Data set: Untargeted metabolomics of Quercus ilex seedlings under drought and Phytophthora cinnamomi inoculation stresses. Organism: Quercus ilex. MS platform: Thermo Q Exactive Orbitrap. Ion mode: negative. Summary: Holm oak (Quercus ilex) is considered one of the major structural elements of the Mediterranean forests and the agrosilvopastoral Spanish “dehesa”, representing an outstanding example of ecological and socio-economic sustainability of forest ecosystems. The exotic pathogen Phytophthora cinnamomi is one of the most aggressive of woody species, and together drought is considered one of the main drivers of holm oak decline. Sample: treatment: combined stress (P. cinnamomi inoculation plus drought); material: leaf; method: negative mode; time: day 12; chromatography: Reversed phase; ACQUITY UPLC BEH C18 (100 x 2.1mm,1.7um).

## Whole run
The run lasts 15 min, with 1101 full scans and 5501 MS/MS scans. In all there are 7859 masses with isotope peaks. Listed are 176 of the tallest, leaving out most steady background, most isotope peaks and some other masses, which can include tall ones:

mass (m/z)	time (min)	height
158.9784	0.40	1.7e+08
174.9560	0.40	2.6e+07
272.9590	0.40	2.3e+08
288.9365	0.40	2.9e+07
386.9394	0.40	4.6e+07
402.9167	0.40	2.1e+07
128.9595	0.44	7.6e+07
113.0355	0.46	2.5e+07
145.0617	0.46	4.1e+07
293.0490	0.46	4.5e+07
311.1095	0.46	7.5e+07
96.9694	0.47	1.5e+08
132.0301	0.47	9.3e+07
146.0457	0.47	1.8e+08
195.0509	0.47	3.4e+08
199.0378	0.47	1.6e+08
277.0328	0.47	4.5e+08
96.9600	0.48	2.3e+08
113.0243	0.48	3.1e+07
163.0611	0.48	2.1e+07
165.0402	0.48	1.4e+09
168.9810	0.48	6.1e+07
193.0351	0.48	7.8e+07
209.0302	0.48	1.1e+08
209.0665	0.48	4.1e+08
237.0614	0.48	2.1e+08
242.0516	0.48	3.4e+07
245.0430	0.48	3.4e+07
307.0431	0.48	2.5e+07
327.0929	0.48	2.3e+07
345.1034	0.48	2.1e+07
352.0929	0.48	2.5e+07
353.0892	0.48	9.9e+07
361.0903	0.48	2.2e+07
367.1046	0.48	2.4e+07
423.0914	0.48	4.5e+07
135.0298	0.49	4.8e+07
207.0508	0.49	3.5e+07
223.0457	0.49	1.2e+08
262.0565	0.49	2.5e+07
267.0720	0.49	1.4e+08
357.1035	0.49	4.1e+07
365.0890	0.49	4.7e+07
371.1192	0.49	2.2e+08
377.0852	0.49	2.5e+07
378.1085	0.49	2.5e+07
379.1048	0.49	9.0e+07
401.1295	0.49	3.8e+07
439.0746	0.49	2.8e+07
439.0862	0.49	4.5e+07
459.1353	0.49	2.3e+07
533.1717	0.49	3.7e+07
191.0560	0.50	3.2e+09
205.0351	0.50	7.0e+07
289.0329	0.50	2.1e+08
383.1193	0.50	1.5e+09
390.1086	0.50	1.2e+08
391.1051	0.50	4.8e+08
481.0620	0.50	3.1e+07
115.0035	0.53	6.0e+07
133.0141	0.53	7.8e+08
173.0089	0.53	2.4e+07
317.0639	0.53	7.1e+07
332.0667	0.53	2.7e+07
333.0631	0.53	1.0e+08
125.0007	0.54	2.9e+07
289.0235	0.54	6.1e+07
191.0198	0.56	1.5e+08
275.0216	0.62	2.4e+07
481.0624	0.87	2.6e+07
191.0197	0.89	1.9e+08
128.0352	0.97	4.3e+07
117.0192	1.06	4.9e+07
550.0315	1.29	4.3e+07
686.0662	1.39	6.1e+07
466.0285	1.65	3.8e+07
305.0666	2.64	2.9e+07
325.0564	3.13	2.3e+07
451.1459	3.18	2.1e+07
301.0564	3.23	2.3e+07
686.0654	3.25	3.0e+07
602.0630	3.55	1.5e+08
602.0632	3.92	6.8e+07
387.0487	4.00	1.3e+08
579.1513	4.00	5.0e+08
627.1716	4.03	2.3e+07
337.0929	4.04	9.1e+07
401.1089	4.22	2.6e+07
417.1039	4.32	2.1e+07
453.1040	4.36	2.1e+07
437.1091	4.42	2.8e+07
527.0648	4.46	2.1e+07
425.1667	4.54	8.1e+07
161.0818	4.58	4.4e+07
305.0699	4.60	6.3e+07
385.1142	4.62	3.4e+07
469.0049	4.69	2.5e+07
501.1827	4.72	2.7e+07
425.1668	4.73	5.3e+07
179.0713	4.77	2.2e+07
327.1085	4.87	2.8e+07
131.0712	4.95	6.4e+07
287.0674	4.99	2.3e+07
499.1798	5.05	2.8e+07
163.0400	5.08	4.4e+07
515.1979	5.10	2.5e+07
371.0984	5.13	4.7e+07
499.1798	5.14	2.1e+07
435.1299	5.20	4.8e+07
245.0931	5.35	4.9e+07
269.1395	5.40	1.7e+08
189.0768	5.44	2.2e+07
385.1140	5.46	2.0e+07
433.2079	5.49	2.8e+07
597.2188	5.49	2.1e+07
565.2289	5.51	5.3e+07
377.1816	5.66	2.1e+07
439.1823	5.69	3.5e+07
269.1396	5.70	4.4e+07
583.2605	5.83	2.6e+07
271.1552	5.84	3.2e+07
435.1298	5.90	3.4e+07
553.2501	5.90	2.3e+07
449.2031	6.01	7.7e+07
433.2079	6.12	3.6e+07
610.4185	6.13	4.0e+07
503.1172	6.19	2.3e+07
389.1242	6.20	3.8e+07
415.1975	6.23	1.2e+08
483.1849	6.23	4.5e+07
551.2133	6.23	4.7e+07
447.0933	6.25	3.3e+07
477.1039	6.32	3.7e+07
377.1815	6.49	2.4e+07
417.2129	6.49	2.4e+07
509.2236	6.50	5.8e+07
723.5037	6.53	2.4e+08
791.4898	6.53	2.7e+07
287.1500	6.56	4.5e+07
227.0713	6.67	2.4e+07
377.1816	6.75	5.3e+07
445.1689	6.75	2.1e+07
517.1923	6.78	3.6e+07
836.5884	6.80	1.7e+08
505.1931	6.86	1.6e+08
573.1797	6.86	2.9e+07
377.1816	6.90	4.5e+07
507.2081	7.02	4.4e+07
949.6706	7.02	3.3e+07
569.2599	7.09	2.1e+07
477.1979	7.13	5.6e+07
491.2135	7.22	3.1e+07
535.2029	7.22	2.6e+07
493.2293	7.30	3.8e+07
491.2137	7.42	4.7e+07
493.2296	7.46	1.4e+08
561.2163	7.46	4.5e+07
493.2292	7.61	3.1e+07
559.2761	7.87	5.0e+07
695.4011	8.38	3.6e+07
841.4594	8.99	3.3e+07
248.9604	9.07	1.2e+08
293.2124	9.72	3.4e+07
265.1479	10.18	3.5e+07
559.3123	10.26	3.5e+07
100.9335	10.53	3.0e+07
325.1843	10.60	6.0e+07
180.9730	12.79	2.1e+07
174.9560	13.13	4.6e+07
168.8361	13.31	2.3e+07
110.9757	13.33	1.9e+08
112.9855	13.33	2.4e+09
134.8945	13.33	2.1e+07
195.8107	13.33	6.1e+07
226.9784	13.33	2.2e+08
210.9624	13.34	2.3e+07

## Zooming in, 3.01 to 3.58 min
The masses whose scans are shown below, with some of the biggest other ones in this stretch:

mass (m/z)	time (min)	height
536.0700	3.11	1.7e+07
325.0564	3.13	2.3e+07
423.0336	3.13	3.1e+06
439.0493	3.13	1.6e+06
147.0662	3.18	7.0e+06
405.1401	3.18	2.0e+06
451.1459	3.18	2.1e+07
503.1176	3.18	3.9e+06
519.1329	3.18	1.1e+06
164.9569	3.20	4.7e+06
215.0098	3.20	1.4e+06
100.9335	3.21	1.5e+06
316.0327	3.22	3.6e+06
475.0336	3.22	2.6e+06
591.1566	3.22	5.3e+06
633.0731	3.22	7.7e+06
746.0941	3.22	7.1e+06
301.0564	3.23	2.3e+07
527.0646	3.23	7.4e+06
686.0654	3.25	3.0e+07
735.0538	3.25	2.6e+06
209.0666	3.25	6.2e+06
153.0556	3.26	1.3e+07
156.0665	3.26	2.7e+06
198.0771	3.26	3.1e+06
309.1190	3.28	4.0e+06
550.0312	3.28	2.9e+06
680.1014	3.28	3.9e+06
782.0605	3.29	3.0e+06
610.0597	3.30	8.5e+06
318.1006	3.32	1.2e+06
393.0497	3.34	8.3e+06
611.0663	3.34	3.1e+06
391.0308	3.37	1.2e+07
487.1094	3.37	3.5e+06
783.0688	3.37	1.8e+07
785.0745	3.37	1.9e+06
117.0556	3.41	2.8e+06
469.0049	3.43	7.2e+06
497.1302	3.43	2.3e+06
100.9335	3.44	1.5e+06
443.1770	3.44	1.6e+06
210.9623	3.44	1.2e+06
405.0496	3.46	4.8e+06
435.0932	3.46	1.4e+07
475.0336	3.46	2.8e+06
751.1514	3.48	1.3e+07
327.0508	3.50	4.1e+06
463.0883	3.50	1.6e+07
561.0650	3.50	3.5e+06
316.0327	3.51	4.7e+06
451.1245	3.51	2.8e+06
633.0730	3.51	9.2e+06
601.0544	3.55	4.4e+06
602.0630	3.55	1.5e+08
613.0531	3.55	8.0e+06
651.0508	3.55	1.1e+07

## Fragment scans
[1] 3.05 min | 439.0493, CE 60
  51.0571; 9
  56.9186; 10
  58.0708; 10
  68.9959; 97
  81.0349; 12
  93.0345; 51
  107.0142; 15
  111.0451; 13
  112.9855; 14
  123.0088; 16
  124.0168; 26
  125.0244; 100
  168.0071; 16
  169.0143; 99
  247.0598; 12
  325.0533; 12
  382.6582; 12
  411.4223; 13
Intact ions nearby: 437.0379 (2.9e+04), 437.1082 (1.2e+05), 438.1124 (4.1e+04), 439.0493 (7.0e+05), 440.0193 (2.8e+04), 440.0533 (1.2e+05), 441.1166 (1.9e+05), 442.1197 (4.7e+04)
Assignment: Tentative composition C16H14F3O11-. Estimated probability 0.66.
Peak assignments:
68.9959 CF3-
93.0345 C6H5O-
111.0451 C6H7O2-
112.9855 C2F3O2-
124.0168 C6H4O3-•
125.0244 C6H5O3-
169.0143 C7H5O5-
247.0598 C11H10F3O3-
325.0533 C15H11F2O6-

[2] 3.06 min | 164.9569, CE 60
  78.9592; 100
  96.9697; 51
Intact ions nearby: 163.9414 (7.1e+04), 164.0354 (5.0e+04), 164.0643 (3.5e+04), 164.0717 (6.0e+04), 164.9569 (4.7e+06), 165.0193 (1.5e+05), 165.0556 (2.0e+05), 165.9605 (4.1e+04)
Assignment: [M+Na-2H]- of CH5O6P; a weak lead is dihydroxymethyl dihydrogen phosphate, O=P(O)(O)OC(O)O or something close to it. Another ion of the same compound would help confirm this. Estimated probability 0.51.
Peak assignments:
78.9592 O3P- (loss of CH3NaO3)
96.9697 H2O4P- (loss of CHNaO2)

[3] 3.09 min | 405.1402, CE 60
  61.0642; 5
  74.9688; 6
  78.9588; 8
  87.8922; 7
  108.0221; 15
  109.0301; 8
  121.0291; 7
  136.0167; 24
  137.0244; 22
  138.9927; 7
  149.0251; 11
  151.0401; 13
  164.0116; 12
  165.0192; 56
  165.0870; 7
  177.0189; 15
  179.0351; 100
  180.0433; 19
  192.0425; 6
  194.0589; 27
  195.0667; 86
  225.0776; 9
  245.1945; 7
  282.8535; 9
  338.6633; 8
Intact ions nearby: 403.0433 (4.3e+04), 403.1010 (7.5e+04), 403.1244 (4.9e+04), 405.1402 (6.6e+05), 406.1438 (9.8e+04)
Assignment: [M-H]- of C17H26O11; a weak lead is COc1cc(C(O)C(O)CO)cc(OC)c1OC1OC(CO)C(O)C(O)C1O or something close to it. Estimated probability 0.50.
Peak assignments:
108.0221 C6H4O2-•
109.0301 C6H5O2-
121.0291 C7H5O2-
136.0167 C7H4O3-•
137.0244 C7H5O3-
149.0251 C8H5O3-
151.0401 C8H7O3-
165.0192 C8H5O4-
177.0189 C9H5O4-
179.0351 C9H7O4-
180.0433 C9H8O4-•
194.0589 C10H10O4-•
195.0667 C10H11O4-
225.0776 C11H13O5-
Structure candidates for C17H26O11 [M-H]-, most likely first:
COc1cc(C(O)C(O)CO)cc(OC)c1OC1OC(CO)C(O)C(O)C1O (21%)
COc1cc(C(O)C(CO)OC2OC(CO)C(O)C(O)C2O)cc(OC)c1O (4%)
none of these (75%)

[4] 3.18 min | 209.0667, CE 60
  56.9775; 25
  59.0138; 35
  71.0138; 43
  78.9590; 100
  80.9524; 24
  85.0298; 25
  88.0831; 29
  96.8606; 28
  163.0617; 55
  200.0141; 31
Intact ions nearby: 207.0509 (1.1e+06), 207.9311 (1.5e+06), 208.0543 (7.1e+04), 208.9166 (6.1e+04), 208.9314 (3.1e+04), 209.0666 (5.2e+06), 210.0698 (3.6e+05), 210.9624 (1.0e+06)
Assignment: The ion is C7H13O7-. This scan alone may not settle the call. Much of the strong signal is not assigned to this ion.

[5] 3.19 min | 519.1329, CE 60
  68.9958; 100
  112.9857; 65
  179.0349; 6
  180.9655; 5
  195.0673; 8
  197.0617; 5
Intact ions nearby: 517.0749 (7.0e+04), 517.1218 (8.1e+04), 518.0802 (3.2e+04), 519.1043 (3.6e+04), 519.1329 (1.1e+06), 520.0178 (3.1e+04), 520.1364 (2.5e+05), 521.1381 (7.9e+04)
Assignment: Appears at about the same time as scan 3, and the two masses fit one molecule, C17H26O11, as [M-H]- there and [M+CF3COO]- here. Without that clue: Tentative composition C19H28NaO15-. Another ion of the same compound would help confirm this. Estimated probability 0.76.
Peak assignments:
68.9958 CH2NaO2-
112.9857 C2H2NaO4-
179.0349 C9H7O4-
195.0673 C10H11O4-
197.0617 C13H9O2-

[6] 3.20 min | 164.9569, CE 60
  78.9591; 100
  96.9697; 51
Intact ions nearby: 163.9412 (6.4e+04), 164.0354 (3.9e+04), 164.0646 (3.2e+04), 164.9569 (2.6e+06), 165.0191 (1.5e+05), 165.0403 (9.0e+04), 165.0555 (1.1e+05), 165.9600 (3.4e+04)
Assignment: [M+Na-2H]- of CH5O6P; a weak lead is dihydroxymethyl dihydrogen phosphate, O=P(O)(O)OC(O)O or something close to it. Another ion of the same compound would help confirm this. Estimated probability 0.50.
Peak assignments:
78.9591 O3P- (loss of CH3NaO3)
96.9697 H2O4P- (loss of CHNaO2)

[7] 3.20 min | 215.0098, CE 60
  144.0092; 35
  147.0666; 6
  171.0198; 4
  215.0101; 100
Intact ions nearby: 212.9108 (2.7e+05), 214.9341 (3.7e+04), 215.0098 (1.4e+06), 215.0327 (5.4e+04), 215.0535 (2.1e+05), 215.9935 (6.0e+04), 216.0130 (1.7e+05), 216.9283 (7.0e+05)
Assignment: Likely formula C10H4N2O4 ([M-H]-, ion C10H3N2O4-). Estimated probability 0.71.
Structure candidates for C10H4N2O4 [M-H]-, most likely first:
pyrrolo[3,4-f]isoindole-1,3,5,7-tetrone, O=c1[nH]c(=O)c2cc3c(=O)[nH]c(=O)c3cc12 (37%)
3,5-diiminofuro[3,4-f][2]benzofuran-1,7-dione, N=c1oc(=O)c2cc3c(=O)oc(=N)c3cc12 (12%)
1,7-dihydropyrrolo[3,2-f]indole-2,3,5,6-tetrone, O=c1[nH]c2cc3[nH]c(=O)c(=O)c3cc2c1=O (11%)
1,5-dihydropyrrolo[2,3-f]indole-2,3,6,7-tetrone, O=c1[nH]c2cc3c(=O)c(=O)[nH]c3cc2c1=O (6%)
none of these (34%)

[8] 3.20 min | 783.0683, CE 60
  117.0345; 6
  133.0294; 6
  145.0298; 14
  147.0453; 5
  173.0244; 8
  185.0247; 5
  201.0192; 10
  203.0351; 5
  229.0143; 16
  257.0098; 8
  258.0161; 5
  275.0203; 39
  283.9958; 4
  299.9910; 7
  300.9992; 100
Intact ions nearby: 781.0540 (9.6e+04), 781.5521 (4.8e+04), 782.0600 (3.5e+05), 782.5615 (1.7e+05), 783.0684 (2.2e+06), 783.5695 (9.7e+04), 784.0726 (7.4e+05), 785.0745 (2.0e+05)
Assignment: [M-H]- of C34H24O22; a weak lead is O=C1OC2C(O)OC3COC(=O)c4cc(O)c(O)c(O)c4-c4c(cc(O)c(O)c4O)C(=O)OC3C2OC(=O)c2cc(O)c(O)c(O)c2-c2cc1c(O)c(O)c2O or something close to it. Estimated probability 0.52. Class: Tannins.
Peak assignments:
117.0345 C8H5O-
133.0294 C8H5O2-
145.0298 C9H5O2-
147.0453 C9H7O2-
203.0351 C11H7O4-
275.0203 C13H7O7-

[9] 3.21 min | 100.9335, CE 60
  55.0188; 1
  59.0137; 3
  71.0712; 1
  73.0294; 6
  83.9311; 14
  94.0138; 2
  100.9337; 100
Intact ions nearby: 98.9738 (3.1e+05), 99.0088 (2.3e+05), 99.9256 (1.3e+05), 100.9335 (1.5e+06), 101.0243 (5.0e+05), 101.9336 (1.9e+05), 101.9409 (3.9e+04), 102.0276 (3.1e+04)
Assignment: Likely inorganic or metal-containing ion. This scan alone may not settle the call. Estimated probability 0.78.

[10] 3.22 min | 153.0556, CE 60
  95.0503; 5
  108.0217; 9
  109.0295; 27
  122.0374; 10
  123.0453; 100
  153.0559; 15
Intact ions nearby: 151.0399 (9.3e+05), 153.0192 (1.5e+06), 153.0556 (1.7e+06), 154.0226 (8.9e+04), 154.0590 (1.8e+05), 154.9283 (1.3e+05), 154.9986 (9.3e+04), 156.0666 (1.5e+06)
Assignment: Tentatively Hydroxytyrosol, OCCc1ccc(O)c(O)c1 (C8H10O3, [M-H]-). Estimated probability 0.68. Class: Phenols.
Peak assignments:
95.0503 C6H7O- (loss of C2H2O2)
109.0295 C6H5O2- (loss of C2H4O)
123.0453 C7H7O2- (loss of CH2O)
153.0559 C8H9O3- (precursor)
Structure candidates for C8H10O3 [M-H]-, most likely first:
Hydroxytyrosol, OCCc1ccc(O)c(O)c1 (68%)
5-hydroxy-2-oxabicyclo[3.3.1]non-7-en-6-one, O=C1C=CC2CC1(O)CCO2 (6%)
4-hydroxy-4-(2-hydroxyethyl)cyclohexa-2,5-dien-1-one, O=C1C=CC(O)(CCO)C=C1 (4%)
none of these (22%)

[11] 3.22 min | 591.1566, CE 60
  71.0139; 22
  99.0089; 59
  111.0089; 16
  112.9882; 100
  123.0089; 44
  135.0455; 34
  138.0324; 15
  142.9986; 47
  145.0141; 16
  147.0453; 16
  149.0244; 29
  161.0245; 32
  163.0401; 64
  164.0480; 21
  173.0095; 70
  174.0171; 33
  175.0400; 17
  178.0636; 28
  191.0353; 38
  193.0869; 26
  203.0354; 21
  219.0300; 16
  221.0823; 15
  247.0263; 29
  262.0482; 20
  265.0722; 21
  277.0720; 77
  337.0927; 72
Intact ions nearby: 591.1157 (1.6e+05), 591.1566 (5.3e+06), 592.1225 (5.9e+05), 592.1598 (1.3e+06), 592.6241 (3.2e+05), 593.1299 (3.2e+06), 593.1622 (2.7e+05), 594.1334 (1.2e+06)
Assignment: Tentative composition C24H31O17-. Estimated probability 0.78.
Peak assignments:
71.0139 C3H3O2-
99.0089 C4H3O3-
111.0089 C5H3O3-
112.9882 C4HO4-
135.0455 C8H7O2-
138.0324 C7H6O3-•
142.9986 C5H3O5-
145.0141 C5H5O5-
147.0453 C9H7O2-
149.0244 C8H5O3-
161.0245 C9H5O3-
163.0401 C9H7O3-
164.0480 C9H8O3-•
173.0095 C6H5O6-
174.0171 C6H6O6-•
175.0400 C10H7O3-
178.0636 C10H10O3-•
191.0353 C10H7O4-
193.0869 C11H13O3-
203.0354 C11H7O4-
219.0300 C11H7O5-
221.0823 C12H13O4-
262.0482 C13H10O6-•
265.0722 C13H13O6-
277.0720 C14H13O6-
337.0927 C16H17O8-

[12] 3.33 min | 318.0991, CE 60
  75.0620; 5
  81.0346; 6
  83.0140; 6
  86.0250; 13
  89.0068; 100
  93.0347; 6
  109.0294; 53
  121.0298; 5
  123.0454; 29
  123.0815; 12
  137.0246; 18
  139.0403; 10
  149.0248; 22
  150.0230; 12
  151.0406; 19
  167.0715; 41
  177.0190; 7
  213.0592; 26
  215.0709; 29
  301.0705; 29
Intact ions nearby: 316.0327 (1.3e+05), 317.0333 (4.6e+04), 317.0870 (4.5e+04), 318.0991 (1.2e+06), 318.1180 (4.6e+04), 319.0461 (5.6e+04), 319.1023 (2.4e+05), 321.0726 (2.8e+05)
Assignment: Likely formula C16H17NO6 ([M-H]-, ion C16H16NO6-). Estimated probability 0.82.
Peak assignments:
81.0346 C5H5O-
83.0140 C4H3O2-
86.0250 C3H4NO2-
93.0347 C6H5O-
109.0294 C6H5O2-
121.0298 C7H5O2-
123.0454 C7H7O2-
123.0815 C8H11O-
137.0246 C7H5O3-
139.0403 C7H7O3-
149.0248 C8H5O3-
151.0406 C8H7O3-
167.0715 C9H11O3-
177.0190 C9H5O4-
215.0709 C13H11O3-

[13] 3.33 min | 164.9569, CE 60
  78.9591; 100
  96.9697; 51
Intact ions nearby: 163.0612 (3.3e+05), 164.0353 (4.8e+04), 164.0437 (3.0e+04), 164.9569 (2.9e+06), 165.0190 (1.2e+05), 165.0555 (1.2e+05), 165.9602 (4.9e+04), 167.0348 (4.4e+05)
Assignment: [M+Na-2H]- of CH5O6P; a weak lead is dihydroxymethyl dihydrogen phosphate, O=P(O)(O)OC(O)O or something close to it. Another ion of the same compound would help confirm this. Estimated probability 0.50.
Peak assignments:
78.9591 O3P- (loss of CH3NaO3)
96.9697 H2O4P- (loss of CHNaO2)

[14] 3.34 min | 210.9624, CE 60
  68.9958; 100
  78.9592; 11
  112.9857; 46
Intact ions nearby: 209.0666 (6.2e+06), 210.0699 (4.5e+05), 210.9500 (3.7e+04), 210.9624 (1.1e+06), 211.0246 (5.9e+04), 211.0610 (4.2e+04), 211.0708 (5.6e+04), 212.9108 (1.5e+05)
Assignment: Likely inorganic or metal-containing ion. Estimated probability 0.80.

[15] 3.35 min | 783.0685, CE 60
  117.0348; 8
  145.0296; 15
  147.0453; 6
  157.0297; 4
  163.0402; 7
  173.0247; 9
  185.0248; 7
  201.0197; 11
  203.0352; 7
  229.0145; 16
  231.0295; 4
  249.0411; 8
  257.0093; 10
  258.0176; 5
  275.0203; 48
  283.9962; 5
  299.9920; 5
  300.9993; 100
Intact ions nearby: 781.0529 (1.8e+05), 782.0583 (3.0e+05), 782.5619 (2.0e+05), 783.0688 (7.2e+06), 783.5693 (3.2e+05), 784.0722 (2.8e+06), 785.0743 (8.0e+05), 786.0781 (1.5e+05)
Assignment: [M-H]- of C34H24O22; a weak lead is O=C1OC2C(O)OC3COC(=O)c4cc(O)c(O)c(O)c4-c4c(cc(O)c(O)c4O)C(=O)OC3C2OC(=O)c2cc(O)c(O)c(O)c2-c2cc1c(O)c(O)c2O or something close to it. Estimated probability 0.52.
Peak assignments:
117.0348 C8H5O-
145.0296 C9H5O2-
147.0453 C9H7O2-
163.0402 C9H7O3-
203.0352 C11H7O4-
231.0295 C12H7O5-
249.0411 C12H9O6-
275.0203 C13H7O7-

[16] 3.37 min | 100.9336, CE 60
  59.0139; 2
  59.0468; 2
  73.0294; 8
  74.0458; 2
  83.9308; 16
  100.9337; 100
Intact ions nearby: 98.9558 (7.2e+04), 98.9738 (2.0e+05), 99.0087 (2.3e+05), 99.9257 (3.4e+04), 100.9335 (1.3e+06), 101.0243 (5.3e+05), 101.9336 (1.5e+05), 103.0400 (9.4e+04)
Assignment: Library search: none. No confident formula.

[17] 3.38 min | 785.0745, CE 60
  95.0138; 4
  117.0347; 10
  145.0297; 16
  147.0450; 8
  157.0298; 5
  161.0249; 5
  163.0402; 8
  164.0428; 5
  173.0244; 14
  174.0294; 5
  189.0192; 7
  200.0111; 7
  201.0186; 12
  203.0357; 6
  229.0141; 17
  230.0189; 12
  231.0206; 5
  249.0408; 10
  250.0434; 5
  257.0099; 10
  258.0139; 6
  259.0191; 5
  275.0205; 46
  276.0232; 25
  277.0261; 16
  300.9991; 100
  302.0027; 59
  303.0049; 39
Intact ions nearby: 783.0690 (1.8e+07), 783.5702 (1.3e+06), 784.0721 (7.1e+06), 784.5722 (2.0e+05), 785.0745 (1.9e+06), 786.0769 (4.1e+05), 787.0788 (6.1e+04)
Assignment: Likely formula C34H24O22 ([M-H]-, ion C34H23O22-). What was isolated is the M+2 isotope of that ion. Estimated probability 0.77.

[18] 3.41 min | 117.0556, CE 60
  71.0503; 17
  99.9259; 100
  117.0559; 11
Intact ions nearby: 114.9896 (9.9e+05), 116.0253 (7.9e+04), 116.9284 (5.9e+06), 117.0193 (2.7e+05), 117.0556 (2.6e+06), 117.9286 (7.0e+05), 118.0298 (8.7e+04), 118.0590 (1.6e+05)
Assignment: The ion is C5H9O3-. This scan alone may not settle the call. The spectrum may be mixed.

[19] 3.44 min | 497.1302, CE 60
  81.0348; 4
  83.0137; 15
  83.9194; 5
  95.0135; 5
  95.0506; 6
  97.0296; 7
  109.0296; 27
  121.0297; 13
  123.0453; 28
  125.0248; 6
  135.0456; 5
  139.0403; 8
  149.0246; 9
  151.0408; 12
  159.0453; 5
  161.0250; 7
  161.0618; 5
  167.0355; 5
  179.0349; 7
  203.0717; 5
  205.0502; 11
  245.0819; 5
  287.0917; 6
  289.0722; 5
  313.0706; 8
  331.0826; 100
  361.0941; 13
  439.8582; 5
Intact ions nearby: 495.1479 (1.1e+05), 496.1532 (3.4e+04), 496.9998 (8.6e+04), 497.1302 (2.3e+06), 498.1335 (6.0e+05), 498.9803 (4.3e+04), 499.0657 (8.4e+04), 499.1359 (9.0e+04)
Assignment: The ion is C22H25O13-. Estimated probability 1.00.
Peak assignments:
81.0348 C5H5O-
83.0137 C4H3O2-
95.0135 C5H3O2-
95.0506 C6H7O-
97.0296 C5H5O2-
109.0296 C6H5O2-
121.0297 C7H5O2-
123.0453 C7H7O2-
125.0248 C6H5O3-
135.0456 C8H7O2-
139.0403 C7H7O3-
149.0246 C8H5O3-
151.0408 C8H7O3-
159.0453 C10H7O2-
161.0250 C9H5O3-
161.0618 C10H9O2-
167.0355 C8H7O4-
179.0349 C9H7O4-
203.0717 C12H11O3-
205.0502 C11H9O4-
245.0819 C14H13O4-
289.0722 C15H13O6-
331.0826 C17H15O7-
361.0941 C18H17O8-

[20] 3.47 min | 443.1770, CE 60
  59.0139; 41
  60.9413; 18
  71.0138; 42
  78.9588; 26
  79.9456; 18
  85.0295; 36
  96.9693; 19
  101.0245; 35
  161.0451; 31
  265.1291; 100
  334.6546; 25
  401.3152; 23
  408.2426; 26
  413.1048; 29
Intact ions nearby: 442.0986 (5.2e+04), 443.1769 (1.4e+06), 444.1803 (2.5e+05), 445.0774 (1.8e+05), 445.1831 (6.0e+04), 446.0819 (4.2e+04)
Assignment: The ion is C17H31O13-. Estimated probability 0.91.
Peak assignments:
59.0139 C2H3O2-
71.0138 C3H3O2-
85.0295 C4H5O2-
101.0245 C4H5O3-
161.0451 C6H9O5-
265.1291 C11H21O7-

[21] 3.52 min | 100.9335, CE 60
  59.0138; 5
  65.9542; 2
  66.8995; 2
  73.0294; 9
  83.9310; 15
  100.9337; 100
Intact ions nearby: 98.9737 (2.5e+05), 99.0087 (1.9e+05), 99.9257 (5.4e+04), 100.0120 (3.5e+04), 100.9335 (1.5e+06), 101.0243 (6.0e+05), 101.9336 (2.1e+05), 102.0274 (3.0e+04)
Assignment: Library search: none. No confident formula.

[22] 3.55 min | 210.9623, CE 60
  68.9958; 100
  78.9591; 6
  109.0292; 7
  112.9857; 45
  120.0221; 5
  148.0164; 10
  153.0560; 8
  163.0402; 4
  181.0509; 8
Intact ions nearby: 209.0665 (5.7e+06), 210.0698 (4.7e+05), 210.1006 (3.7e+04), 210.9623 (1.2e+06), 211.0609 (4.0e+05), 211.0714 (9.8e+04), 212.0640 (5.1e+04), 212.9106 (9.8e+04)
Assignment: Likely inorganic or metal-containing ion. Estimated probability 0.80.

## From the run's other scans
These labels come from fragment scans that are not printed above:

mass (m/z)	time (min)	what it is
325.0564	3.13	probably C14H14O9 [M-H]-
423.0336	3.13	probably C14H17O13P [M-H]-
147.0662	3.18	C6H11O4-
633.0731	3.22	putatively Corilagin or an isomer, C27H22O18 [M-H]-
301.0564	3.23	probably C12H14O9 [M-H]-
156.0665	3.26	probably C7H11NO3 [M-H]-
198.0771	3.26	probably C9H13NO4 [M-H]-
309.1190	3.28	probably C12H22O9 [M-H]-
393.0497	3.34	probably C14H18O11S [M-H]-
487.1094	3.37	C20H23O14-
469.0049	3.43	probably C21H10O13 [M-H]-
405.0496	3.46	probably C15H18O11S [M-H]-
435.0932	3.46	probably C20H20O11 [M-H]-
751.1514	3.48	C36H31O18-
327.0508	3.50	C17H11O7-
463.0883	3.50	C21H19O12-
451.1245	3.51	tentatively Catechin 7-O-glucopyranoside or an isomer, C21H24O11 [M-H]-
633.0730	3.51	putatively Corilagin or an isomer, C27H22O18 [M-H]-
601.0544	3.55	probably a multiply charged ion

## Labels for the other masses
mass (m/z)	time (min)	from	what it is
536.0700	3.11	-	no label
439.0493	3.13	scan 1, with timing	probably [M+CF3COO]- of the molecule that gives 325.0564 (C14H14O9)
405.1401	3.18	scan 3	tentatively COc1cc(C(O)C(O)CO)cc(OC)c1OC1OC(CO)C(O)C(O)C1O or an isomer, C17H26O11 [M-H]-
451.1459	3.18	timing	probably [M+HCOO]- of the molecule that gives 405.1401 (C17H26O11)
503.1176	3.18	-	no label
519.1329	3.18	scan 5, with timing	tentatively C19H28NaO15-, though it may just be [M+CF3COO]- of the molecule that gives 405.1401 (C17H26O11)
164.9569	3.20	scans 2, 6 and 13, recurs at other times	tentatively dihydroxymethyl dihydrogen phosphate or an isomer, CH5O6P [M+Na-2H]- (perhaps background, or a peak's tail)
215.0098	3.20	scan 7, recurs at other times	probably C10H4N2O4 [M-H]- (perhaps background, or a peak's tail)
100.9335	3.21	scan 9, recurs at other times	probably an inorganic or metal-containing ion (perhaps background, or a peak's tail)
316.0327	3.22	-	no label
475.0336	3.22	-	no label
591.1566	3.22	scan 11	tentatively C24H31O17-
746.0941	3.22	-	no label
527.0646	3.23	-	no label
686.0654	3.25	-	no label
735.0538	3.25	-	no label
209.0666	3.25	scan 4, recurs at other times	probably C7H13O7- (the spectrum may be mixed) (perhaps background, or a peak's tail)
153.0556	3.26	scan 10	tentatively Hydroxytyrosol, C8H10O3 [M-H]-
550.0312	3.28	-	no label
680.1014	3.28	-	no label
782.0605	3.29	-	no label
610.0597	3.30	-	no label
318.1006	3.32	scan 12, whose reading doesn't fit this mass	no label
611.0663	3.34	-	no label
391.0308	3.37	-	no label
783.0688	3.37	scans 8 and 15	tentatively O=C1OC2C(O)OC3COC(=O)c4cc(O)c(O)c(O)c4-c4c(cc(O)c(O)c4O)C(=O)OC3C2OC(=O)c2cc(O)c(O)c(O)c2-c2cc1c(O)c(O)c2O or an isomer, C34H24O22 [M-H]-
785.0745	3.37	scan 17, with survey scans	probably an isotope peak of 783.0688
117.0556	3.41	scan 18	probably C5H9O3- (the spectrum may be mixed)
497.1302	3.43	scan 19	C22H25O13-
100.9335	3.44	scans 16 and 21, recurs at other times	no label (perhaps background, or a peak's tail)
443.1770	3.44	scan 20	C17H31O13-
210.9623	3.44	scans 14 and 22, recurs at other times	probably an inorganic or metal-containing ion (perhaps background, or a peak's tail)
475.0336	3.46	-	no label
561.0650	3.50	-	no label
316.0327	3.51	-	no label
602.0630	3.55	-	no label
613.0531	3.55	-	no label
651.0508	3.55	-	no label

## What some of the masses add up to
- At 3.13 min, 2 masses probably come from one molecule, C14H14O9: 325.0564 [M-H]- and 439.0493 [M+CF3COO]-.
- At 3.18 min, 2 masses probably come from one molecule, tentatively COc1cc(C(O)C(O)CO)cc(OC)c1OC1OC(CO)C(O)C(O)C1O or an isomer (C17H26O11): 405.1401 [M-H]- and 451.1459 [M+HCOO]-.